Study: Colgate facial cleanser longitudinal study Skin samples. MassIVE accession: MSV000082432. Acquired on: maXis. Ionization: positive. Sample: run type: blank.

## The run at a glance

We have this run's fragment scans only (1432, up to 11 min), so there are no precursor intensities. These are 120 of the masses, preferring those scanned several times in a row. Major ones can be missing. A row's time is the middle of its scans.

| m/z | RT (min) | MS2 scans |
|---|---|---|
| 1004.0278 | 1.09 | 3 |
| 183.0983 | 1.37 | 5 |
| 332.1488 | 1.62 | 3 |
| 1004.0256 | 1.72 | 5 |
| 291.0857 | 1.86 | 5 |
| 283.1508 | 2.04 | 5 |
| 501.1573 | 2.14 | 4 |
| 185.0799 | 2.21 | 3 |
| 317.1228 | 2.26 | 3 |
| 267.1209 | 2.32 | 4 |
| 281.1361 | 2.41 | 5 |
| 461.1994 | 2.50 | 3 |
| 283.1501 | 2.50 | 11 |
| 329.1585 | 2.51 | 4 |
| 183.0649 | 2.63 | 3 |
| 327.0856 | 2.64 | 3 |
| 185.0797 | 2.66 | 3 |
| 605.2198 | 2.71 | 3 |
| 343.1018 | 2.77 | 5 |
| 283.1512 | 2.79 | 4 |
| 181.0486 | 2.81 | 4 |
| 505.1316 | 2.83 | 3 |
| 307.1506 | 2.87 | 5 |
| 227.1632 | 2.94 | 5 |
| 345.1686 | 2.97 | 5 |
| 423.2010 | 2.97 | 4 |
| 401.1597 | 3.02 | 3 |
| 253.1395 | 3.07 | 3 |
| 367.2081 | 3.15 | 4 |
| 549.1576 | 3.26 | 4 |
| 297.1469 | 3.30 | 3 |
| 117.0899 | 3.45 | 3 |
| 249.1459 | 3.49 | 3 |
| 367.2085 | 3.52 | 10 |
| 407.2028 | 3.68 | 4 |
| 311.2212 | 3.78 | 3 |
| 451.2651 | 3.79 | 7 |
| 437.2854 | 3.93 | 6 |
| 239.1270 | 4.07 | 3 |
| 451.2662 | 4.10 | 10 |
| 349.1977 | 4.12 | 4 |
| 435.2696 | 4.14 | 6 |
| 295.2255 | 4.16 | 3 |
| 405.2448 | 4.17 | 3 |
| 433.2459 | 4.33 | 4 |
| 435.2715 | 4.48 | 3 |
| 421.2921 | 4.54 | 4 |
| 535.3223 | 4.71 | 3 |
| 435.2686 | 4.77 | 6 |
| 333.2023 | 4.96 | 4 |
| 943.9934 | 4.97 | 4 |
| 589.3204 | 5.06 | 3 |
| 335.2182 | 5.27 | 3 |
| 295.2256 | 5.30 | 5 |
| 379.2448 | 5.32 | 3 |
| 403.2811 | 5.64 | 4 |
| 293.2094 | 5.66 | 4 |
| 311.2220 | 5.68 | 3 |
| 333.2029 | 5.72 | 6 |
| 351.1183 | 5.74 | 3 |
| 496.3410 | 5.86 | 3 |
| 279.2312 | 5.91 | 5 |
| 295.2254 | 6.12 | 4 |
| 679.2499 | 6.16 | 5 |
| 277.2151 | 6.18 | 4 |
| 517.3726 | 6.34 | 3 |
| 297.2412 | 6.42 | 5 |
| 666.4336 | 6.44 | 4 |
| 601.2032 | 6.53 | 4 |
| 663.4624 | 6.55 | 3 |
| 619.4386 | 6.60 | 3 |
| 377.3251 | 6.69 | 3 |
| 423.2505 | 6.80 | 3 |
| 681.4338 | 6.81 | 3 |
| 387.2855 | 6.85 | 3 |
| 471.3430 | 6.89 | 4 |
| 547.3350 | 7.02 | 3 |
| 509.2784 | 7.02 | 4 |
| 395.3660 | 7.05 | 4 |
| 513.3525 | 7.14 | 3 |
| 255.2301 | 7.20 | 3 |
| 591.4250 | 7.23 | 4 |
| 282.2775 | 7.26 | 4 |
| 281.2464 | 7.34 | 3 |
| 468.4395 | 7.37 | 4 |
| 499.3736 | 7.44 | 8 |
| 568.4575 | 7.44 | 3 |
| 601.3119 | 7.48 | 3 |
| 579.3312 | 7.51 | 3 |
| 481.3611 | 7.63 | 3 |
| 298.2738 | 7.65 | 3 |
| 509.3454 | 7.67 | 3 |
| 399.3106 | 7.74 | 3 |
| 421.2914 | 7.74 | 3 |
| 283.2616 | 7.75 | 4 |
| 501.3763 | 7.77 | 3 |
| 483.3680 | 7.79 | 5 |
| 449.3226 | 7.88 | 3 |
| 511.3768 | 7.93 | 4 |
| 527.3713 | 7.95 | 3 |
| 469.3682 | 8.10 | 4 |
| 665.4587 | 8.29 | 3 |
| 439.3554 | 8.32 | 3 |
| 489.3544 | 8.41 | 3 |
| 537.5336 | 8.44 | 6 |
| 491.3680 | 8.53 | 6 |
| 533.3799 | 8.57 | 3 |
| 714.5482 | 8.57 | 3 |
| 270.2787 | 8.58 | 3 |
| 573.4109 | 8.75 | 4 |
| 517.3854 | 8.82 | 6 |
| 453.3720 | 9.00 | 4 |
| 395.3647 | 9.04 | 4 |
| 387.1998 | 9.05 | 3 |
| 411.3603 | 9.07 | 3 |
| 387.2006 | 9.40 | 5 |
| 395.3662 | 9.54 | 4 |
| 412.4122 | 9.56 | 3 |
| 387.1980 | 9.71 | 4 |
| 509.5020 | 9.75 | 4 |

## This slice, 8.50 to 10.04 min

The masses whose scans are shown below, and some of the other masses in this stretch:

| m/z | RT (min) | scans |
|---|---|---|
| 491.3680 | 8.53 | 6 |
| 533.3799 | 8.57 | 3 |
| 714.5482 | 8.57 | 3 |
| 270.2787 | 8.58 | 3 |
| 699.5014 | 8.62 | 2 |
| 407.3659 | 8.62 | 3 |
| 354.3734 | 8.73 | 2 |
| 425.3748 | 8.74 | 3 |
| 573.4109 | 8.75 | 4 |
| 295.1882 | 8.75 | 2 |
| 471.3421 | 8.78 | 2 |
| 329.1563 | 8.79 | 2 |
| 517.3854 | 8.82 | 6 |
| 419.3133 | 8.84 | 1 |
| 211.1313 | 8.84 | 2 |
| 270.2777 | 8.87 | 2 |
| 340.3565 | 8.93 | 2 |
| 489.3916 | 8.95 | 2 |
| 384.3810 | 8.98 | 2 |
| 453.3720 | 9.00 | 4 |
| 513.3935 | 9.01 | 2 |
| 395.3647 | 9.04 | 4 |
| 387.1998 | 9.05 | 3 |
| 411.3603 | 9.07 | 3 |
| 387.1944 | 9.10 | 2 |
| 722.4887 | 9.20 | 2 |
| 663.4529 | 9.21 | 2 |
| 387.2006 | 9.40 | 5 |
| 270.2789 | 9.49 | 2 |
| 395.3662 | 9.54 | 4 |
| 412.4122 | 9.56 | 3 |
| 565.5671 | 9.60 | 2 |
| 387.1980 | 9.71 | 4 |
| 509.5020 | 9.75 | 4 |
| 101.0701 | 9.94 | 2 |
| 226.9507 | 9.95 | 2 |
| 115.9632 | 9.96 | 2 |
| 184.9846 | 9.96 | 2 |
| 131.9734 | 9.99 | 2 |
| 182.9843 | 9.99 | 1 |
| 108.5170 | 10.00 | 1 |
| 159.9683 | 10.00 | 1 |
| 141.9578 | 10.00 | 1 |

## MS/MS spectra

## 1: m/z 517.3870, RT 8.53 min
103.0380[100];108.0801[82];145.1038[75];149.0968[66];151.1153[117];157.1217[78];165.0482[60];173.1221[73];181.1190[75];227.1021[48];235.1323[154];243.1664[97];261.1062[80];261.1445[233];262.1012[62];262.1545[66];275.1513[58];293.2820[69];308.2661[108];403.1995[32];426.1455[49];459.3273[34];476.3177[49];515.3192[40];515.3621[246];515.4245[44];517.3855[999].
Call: Fragments with one fitting formula: 149.0968 C10H13O+, 103.0380 C4H7O3+. Formula: undetermined. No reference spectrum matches.

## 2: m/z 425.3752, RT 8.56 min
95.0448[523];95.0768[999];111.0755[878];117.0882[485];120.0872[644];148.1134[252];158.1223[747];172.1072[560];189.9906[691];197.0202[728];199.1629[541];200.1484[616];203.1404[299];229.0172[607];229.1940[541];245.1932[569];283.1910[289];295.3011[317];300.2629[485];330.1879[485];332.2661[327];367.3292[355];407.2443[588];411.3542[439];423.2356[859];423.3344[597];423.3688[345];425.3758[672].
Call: Ion formula probably C30H49O+. A better scan would help confirm this. Much of the strong signal is not assigned to this ion.

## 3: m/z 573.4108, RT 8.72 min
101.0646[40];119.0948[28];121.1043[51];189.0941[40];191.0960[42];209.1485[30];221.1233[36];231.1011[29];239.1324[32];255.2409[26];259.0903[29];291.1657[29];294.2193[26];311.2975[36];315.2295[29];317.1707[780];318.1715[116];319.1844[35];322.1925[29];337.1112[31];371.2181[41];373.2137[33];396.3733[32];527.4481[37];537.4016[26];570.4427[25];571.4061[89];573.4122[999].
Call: Ion formula probably C33H58NaO6+.
Assigned peaks: 371.2181 = C21H32NaO4+ | 317.1707 = C17H26NaO4+

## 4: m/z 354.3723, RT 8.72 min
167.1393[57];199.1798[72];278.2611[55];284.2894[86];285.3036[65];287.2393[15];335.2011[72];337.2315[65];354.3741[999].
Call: Ion formula probably C23H48NO+.

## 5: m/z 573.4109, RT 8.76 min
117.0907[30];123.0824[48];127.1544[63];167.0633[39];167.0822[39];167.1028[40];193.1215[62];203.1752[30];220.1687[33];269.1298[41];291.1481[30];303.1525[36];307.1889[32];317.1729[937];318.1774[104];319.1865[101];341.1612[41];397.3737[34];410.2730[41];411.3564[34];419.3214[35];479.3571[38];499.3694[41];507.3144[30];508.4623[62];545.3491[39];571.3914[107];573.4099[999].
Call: Ion formula probably C33H58NaO6+. A better scan would help confirm this.
Assigned peaks: 573.4099 = precursor | 319.1865 = C17H28NaO4+ | 317.1729 = C17H26NaO4+ | 193.1215 = C12H17O2+ | 167.1028 = C8H16NaO2+

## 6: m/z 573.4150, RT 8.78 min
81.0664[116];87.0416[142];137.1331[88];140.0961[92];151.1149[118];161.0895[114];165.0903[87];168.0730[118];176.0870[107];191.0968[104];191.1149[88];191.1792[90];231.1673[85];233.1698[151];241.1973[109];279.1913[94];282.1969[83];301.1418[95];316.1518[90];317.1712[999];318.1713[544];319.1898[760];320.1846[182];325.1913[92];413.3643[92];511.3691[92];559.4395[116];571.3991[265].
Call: Ion formula probably C33H58NaO6+. A better scan would help confirm this.

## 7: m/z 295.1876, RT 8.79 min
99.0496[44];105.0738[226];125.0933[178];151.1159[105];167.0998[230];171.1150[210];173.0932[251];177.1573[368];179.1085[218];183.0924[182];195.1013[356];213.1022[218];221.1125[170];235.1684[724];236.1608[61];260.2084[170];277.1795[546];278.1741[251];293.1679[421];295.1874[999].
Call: Ion formula probably C17H27O4+. A better scan would help confirm this. Much of the strong signal is not assigned to this ion.

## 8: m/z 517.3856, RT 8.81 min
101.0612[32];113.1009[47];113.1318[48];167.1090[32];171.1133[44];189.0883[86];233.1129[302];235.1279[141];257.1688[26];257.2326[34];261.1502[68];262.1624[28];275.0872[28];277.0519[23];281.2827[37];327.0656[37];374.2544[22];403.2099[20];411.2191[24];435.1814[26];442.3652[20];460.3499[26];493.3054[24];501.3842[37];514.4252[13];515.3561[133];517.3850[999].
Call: C30H54NaO5+; most likely C30H54O5 as [M+Na]+. No structure assigned. A better scan would help confirm this.
Assigned peaks: 517.3850 = precursor | 281.2827 = C19H37O+ | 261.1502 = C16H21O3+ | 233.1129 = C12H18NaO3+ | 189.0883 = C10H14NaO2+ | 113.1318 = C8H17+

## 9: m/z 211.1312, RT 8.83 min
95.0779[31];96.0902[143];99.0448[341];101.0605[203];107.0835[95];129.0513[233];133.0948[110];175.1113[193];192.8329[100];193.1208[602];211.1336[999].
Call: Ion formula probably C12H19O3+. A better scan would help confirm this.
Assigned peaks: 211.1336 = precursor | 193.1208 = C12H17O2+ | 175.1113 = C12H15O+ | 101.0605 = C5H9O2+ | 99.0448 = C5H7O2+

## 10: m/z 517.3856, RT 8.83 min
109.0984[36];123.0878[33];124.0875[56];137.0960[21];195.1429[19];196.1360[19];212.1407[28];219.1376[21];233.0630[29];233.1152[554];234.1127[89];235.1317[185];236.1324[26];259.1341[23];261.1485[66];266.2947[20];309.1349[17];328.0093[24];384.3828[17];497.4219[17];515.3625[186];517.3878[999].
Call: C30H54NaO5+; most likely C30H54O5 as [M+Na]+. No structure assigned.
Assigned peaks: 517.3878 = precursor | 261.1485 = C16H21O3+

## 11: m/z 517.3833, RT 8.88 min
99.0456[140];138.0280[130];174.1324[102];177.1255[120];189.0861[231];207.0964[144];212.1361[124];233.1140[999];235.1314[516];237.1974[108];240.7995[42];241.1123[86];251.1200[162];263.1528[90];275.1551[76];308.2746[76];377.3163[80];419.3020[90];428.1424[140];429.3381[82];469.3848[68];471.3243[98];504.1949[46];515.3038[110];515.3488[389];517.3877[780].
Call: C30H54NaO5+; most likely C30H54O5 as [M+Na]+. No structure assigned. A better scan would help confirm this.
Assigned peaks: 517.3877 = precursor | 429.3381 = C28H45O3+ | 233.1140 = C12H18NaO3+ | 177.1255 = C10H18NaO+

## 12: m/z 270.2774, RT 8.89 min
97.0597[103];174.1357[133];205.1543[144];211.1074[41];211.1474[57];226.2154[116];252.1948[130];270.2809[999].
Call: Ion formula probably C17H36NO+. A better scan would help confirm this.

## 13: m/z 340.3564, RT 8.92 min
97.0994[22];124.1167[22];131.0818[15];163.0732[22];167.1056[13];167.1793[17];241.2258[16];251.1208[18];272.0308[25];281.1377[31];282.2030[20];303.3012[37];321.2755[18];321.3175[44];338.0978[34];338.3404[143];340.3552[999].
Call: Ion formula probably C22H46NO+. A better scan would help confirm this.

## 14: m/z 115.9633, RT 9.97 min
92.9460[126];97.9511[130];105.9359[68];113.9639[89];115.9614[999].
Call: Likely inorganic or metal-containing ion. A better scan would help confirm this.

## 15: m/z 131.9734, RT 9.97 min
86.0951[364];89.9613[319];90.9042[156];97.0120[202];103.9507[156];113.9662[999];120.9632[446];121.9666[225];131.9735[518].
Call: Likely iron adduct ion: FeC2H6NO2+.

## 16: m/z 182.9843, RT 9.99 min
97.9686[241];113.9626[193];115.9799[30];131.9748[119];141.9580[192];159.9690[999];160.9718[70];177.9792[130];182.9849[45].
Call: Likely inorganic or metal-containing ion.

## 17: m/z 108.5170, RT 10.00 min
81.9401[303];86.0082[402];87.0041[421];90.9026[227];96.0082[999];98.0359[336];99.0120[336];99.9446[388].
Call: Likely inorganic or metal-containing ion. A better scan would help confirm this.

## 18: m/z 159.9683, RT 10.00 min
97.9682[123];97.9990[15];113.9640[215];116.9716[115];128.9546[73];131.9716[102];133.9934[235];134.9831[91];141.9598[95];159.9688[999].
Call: Ion formula probably C4H2NO4S+. A better scan would help confirm this.

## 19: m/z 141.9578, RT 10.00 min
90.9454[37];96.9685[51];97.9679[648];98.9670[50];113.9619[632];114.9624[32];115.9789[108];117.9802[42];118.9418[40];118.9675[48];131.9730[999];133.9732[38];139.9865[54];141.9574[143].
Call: Likely inorganic or metal-containing ion.

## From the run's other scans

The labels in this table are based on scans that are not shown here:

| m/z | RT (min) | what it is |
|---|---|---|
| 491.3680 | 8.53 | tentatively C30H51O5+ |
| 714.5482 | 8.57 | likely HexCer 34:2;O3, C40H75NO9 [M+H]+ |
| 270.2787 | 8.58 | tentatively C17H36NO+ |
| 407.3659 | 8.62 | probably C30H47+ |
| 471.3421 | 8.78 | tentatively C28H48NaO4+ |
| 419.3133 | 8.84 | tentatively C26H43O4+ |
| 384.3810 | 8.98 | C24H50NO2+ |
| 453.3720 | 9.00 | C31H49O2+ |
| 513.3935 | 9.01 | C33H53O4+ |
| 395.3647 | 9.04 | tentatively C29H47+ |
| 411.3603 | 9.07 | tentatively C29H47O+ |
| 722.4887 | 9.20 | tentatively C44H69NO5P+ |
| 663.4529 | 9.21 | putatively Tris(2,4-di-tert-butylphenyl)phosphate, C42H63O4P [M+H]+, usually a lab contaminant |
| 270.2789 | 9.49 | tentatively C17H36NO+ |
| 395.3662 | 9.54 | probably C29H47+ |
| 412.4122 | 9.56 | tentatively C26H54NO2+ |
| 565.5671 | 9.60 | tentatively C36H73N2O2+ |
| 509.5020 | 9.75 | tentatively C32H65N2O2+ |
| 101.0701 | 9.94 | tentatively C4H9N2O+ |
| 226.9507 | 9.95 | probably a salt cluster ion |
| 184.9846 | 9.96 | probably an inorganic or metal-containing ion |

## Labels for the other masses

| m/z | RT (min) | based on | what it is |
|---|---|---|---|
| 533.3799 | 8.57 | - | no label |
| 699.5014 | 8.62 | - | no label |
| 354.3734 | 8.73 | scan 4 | tentatively C23H48NO+ |
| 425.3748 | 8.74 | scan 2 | tentatively C30H49O+ (the spectrum may be mixed) |
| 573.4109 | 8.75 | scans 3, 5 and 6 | tentatively C33H58NaO6+ |
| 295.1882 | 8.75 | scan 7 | tentatively C17H27O4+ (the spectrum may be mixed) |
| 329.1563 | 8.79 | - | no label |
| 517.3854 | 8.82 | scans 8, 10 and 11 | probably C30H54O5 [M+Na]+ |
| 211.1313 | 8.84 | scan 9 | tentatively C12H19O3+ |
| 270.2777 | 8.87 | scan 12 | tentatively C17H36NO+ |
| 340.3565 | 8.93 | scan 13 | tentatively C22H46NO+ |
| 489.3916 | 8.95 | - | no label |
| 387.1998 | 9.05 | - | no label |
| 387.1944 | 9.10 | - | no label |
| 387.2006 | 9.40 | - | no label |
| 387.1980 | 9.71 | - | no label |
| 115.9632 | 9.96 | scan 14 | probably an inorganic or metal-containing ion |
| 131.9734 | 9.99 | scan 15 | probably an iron adduct ion |
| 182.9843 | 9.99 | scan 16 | probably an inorganic or metal-containing ion |
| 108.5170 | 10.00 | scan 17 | probably an inorganic or metal-containing ion |
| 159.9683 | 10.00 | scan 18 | tentatively C4H2NO4S+ |
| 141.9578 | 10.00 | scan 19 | probably an inorganic or metal-containing ion |